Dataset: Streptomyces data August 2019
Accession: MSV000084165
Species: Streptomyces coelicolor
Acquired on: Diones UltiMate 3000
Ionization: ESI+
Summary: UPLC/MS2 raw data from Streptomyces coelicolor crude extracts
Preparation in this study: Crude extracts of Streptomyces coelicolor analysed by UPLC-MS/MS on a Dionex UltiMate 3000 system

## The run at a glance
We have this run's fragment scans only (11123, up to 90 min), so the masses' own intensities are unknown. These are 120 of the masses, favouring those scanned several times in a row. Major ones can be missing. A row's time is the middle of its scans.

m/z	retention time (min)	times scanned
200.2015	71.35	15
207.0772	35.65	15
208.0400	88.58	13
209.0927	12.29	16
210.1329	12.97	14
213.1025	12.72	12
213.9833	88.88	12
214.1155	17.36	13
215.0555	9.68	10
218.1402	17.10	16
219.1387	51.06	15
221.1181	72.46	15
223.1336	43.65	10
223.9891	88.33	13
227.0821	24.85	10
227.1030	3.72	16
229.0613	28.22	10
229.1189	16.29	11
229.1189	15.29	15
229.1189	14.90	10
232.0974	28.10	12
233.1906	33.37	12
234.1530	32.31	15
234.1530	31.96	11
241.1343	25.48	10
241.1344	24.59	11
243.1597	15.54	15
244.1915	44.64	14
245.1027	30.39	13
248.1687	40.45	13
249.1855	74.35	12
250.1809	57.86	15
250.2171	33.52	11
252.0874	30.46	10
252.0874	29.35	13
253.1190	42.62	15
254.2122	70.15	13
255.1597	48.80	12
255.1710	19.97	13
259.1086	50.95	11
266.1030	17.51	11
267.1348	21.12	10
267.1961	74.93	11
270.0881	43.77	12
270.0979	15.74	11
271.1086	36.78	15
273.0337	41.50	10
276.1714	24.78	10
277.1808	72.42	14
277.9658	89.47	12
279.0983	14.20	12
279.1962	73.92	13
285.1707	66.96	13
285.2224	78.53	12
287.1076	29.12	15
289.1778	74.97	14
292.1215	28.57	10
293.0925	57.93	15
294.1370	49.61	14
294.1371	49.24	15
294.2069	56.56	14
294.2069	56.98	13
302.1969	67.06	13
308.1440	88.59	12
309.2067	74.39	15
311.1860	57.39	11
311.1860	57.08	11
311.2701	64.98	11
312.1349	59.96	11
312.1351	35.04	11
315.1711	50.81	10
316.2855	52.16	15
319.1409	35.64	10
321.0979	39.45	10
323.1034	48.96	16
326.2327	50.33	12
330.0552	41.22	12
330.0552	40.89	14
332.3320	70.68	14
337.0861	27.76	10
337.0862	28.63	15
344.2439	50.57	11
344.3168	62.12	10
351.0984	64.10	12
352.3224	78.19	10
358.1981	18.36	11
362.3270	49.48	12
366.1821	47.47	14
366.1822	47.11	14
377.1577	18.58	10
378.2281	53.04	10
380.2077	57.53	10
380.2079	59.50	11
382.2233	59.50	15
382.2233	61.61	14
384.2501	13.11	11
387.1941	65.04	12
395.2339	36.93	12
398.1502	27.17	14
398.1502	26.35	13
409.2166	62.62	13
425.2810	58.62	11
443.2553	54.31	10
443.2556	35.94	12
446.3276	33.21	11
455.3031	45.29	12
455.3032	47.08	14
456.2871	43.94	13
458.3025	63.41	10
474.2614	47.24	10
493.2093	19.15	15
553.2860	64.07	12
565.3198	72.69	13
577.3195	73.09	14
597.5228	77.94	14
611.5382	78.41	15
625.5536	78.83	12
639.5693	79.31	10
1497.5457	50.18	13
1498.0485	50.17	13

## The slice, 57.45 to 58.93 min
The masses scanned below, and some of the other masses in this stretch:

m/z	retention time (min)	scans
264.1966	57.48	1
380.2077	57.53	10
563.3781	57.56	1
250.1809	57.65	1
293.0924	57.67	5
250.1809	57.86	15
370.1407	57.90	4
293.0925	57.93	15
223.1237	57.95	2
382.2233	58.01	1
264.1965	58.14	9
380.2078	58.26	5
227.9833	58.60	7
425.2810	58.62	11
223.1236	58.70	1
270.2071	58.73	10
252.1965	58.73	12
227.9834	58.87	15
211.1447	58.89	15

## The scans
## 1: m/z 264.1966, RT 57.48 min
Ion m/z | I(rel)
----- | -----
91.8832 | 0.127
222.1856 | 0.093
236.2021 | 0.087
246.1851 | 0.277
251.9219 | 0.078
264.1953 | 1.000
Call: C16H26NO2+; most likely C16H25NO2 as [M+H]+. No structure assigned.
Structure candidates for C16H25NO2 [M+H]+, most likely first: 0.28 Lycodoline, CC1CC2CC(=O)C3CCCN4CCCC2(O)C34C1; 0.17 Fawcettimine, CC1CC2CC(=O)C3CCCN4CCCC23C4(O)C1; 0.06 CC1CCC2(O)N3CCCC4C(=O)CC1C42CCC3; 0.49 something else

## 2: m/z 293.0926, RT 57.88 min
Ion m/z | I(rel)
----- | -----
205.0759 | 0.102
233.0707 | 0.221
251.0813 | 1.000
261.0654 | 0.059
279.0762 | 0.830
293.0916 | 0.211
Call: Fragments: 279.0762 C16H11N2O3+, 251.0813 C15H11N2O2+, 233.0707 C15H9N2O+, 205.0759 C14H9N2+. C17H13N2O3+; most likely C17H12N2O3 as [M+H]+. No structure assigned.
Structure candidates for C17H12N2O3 [M+H]+, most likely first: 0.38 methyl 1-(furan-3-yl)-9H-pyrido[3,4-b]indole-3-carboxylate, COC(=O)c1cc2c([nH]c3ccccc32)c(-c2ccoc2)n1; 0.21 methyl 1-(furan-2-yl)-9H-pyrido[3,4-b]indole-3-carboxylate, COC(=O)c1cc2c([nH]c3ccccc32)c(-c2ccco2)n1; 0.41 something else

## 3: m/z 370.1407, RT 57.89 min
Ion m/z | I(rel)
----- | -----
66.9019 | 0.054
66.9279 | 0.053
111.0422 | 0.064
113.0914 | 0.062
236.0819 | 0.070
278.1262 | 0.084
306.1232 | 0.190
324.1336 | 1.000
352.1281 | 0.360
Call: C19H20N3O5+; most likely C19H19N3O5 as [M+H]+. No structure assigned.

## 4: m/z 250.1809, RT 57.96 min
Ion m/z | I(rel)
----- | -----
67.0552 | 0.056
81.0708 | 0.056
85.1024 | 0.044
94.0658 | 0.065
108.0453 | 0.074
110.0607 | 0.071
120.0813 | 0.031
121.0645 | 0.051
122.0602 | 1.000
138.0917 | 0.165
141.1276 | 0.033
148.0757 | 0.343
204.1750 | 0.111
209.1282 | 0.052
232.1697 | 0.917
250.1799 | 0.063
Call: C15H24NO2+; most likely C15H23NO2 as [M+H]+. No structure assigned.

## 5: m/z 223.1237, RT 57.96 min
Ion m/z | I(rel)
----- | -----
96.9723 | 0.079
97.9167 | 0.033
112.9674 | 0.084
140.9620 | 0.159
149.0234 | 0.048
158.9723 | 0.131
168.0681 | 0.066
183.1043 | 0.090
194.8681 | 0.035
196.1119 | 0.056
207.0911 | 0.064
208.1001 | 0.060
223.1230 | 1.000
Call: The ion is C15H15N2+. A better scan would help confirm this.

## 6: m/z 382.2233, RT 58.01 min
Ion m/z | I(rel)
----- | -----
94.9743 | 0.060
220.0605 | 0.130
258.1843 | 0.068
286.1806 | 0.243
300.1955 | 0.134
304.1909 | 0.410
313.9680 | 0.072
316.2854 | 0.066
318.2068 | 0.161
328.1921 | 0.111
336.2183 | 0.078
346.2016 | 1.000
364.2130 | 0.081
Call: C20H32NO6+; most likely C20H31NO6 as [M+H]+. No structure assigned.

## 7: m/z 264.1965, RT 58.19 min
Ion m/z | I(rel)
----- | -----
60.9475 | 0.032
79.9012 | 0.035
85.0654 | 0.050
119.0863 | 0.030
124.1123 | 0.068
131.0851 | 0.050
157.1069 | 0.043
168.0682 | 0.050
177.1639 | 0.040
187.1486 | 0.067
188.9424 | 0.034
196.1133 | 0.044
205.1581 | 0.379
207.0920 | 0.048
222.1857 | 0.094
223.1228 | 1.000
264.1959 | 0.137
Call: Best ion formula, uncertain: C16H26NO2+. Some main peaks are unassigned, so the spectrum may be mixed.

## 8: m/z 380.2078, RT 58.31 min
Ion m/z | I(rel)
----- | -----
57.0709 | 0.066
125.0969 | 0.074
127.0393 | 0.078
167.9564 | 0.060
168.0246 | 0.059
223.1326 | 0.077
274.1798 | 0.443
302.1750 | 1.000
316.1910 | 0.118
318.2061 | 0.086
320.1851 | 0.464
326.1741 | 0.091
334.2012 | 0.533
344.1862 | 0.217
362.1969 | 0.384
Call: C20H30NO6+; most likely C20H29NO6 as [M+H]+. No structure assigned.

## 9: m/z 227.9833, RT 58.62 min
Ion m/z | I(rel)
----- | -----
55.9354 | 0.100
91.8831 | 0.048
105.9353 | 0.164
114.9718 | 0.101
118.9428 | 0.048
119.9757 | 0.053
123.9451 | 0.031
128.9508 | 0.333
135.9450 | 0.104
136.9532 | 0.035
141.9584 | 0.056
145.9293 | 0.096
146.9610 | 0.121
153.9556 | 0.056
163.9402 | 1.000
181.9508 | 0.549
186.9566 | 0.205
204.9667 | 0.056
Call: Reads as inorganic or metal-containing ion.

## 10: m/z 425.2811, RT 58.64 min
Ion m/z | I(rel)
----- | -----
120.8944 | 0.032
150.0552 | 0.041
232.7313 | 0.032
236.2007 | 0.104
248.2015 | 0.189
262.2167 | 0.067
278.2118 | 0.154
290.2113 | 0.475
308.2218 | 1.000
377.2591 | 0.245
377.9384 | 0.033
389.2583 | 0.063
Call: C26H37N2O3+; most likely C26H36N2O3 as [M+H]+. No structure assigned.

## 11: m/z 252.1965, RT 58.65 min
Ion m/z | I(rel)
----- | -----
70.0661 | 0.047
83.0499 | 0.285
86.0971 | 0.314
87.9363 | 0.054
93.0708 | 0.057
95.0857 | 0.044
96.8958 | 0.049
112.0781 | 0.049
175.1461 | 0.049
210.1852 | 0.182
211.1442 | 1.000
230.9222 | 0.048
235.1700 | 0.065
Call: The ion is C15H26NO2+. A better scan would help confirm this. Some main peaks are unassigned, so the spectrum may be mixed.

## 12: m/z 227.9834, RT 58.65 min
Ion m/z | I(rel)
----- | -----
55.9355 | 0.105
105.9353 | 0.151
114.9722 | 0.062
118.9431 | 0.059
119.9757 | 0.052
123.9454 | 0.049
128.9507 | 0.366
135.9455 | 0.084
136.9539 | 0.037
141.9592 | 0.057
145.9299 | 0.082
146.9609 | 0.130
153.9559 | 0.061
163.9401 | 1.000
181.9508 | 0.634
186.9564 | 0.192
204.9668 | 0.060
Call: Reads as inorganic or metal-containing ion.

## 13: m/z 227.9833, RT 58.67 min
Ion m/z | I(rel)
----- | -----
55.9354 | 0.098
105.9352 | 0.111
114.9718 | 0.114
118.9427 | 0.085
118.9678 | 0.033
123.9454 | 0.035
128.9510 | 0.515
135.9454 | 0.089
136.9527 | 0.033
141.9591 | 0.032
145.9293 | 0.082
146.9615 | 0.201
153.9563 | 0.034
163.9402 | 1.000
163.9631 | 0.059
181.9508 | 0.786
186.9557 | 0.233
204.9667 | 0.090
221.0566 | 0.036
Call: Reads as inorganic or metal-containing ion.

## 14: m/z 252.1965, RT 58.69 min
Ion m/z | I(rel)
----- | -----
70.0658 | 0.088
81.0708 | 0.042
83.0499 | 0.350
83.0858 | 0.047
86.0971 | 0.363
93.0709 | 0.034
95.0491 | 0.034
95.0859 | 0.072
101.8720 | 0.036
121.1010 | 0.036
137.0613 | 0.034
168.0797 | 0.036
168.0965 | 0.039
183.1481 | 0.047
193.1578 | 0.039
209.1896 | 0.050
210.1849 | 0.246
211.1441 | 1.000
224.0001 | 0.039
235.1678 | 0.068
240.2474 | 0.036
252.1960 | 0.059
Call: The ion is C15H26NO2+. A better scan would help confirm this. Some main peaks are unassigned, so the spectrum may be mixed.

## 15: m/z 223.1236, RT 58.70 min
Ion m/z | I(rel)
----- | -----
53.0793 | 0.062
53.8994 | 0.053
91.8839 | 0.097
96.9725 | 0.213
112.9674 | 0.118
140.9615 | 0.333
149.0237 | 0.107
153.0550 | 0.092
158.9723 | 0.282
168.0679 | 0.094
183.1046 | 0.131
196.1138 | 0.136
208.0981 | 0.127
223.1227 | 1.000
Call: The ion is C15H15N2+. A better scan would help confirm this.

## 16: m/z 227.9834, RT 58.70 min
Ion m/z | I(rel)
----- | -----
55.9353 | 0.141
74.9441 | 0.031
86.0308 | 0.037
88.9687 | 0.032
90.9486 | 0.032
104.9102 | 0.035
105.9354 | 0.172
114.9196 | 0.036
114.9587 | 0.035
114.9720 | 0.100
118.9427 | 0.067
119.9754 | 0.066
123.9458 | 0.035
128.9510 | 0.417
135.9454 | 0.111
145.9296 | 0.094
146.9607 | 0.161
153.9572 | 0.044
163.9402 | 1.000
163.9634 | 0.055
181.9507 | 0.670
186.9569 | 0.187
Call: Reads as inorganic or metal-containing ion.

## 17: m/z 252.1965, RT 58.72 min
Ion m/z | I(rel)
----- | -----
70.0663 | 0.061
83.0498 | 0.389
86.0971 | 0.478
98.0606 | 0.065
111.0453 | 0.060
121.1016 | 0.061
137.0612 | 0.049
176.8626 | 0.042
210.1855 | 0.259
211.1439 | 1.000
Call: Assigned ions: 210.1855 C13H24NO+, 98.0606 C5H8NO+, 86.0971 C5H12N+, 83.0498 C5H7O+. The ion is C15H26NO2+.

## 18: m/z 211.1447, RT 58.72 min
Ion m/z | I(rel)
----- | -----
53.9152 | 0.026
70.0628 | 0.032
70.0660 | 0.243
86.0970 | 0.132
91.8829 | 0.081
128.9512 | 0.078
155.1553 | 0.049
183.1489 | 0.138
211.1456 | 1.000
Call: Peaks explained: 183.1489 C10H19N2O+, 70.0660 C4H8N+. [M+H]+ of C11H18N2O2; a weak lead is Cyclo(proline-leucine), CC(C)CC1NC(=O)C2CCCN2C1=O or something close to it. Likely class: Carboxylic acids and derivatives.

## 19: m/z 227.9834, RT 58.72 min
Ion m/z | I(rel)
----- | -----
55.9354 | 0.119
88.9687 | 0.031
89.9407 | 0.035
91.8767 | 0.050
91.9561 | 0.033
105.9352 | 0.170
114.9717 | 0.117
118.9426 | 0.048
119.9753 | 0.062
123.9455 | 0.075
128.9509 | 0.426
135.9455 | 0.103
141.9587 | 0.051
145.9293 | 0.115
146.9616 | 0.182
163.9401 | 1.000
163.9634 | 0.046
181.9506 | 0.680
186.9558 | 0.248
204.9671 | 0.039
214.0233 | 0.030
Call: Reads as inorganic or metal-containing ion.

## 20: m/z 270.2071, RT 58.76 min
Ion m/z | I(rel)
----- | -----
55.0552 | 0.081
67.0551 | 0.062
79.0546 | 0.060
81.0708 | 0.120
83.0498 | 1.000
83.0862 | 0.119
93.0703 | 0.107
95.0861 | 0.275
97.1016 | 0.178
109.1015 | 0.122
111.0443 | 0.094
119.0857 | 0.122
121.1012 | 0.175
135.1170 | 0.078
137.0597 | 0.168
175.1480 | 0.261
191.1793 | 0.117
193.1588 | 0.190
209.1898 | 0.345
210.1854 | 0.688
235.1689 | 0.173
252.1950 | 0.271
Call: Peaks explained: 210.1854 C13H24NO+, 83.0498 C5H7O+. The ion is C15H28NO3+.

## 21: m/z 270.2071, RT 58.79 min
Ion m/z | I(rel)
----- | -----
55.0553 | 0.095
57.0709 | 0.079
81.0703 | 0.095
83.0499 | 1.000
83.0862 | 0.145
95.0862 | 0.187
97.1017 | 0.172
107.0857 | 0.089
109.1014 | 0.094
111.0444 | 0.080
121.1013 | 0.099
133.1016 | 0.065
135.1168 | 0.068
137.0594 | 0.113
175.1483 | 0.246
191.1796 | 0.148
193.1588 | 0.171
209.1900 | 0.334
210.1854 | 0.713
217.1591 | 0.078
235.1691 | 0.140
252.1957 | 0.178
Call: Fragment formulas: 210.1854 C13H24NO+, 209.1900 C14H25O+, 175.1483 C13H19+, 83.0499 C5H7O+. The ion is C15H28NO3+.

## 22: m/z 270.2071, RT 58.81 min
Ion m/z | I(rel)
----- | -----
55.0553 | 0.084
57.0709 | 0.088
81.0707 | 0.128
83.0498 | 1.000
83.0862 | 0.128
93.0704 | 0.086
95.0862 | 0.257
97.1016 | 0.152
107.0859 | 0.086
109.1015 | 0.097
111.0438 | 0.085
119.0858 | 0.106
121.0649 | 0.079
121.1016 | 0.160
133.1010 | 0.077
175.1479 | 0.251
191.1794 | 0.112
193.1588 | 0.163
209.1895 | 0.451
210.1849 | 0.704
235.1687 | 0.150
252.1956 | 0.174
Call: Assigned ions: 210.1849 C13H24NO+, 83.0498 C5H7O+. The ion is C15H28NO3+.

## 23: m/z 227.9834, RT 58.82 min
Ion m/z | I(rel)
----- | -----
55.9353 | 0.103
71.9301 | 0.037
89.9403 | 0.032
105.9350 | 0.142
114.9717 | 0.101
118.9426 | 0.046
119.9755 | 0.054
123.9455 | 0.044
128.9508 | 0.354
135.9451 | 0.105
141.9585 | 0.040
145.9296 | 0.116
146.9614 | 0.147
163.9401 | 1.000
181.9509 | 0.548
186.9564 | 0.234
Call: Reads as inorganic or metal-containing ion.

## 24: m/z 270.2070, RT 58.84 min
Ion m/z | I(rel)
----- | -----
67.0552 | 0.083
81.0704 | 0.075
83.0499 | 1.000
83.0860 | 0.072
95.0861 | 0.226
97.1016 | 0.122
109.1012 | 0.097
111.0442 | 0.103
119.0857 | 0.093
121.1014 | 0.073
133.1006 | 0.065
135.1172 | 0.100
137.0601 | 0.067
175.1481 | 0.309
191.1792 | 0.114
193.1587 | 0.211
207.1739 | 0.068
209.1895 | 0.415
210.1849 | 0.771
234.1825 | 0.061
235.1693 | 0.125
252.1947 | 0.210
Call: The ion is C15H28NO3+.

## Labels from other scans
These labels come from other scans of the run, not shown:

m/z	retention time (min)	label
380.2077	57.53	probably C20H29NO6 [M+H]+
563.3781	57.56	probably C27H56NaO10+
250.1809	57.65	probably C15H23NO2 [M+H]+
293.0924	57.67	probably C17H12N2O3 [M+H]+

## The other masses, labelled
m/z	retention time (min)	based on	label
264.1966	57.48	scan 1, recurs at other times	probably C16H25NO2 [M+H]+ (perhaps background, or a peak's tail)
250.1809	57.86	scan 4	probably C15H23NO2 [M+H]+
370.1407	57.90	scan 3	probably C19H19N3O5 [M+H]+
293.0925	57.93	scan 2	probably C17H12N2O3 [M+H]+
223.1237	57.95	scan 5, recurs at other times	probably C15H15N2+ (perhaps background, or a peak's tail)
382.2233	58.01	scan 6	probably C20H31NO6 [M+H]+
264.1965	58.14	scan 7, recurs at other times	tentatively C16H26NO2+ (the spectrum may be mixed) (perhaps background, or a peak's tail)
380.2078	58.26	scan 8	probably C20H29NO6 [M+H]+
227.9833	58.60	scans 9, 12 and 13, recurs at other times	probably an inorganic or metal-containing ion (perhaps background, or a peak's tail)
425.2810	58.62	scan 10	probably C26H36N2O3 [M+H]+
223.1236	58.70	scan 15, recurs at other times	probably C15H15N2+ (perhaps background, or a peak's tail)
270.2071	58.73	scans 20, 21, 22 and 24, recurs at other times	C15H28NO3+ (perhaps background, or a peak's tail)
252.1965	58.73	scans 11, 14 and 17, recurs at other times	probably C15H26NO2+ (the spectrum may be mixed) (perhaps background, or a peak's tail)
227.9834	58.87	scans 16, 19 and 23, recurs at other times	probably an inorganic or metal-containing ion (perhaps background, or a peak's tail)
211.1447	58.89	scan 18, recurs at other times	tentatively Cyclo(proline-leucine) or an isomer, C11H18N2O2 [M+H]+ (perhaps background, or a peak's tail)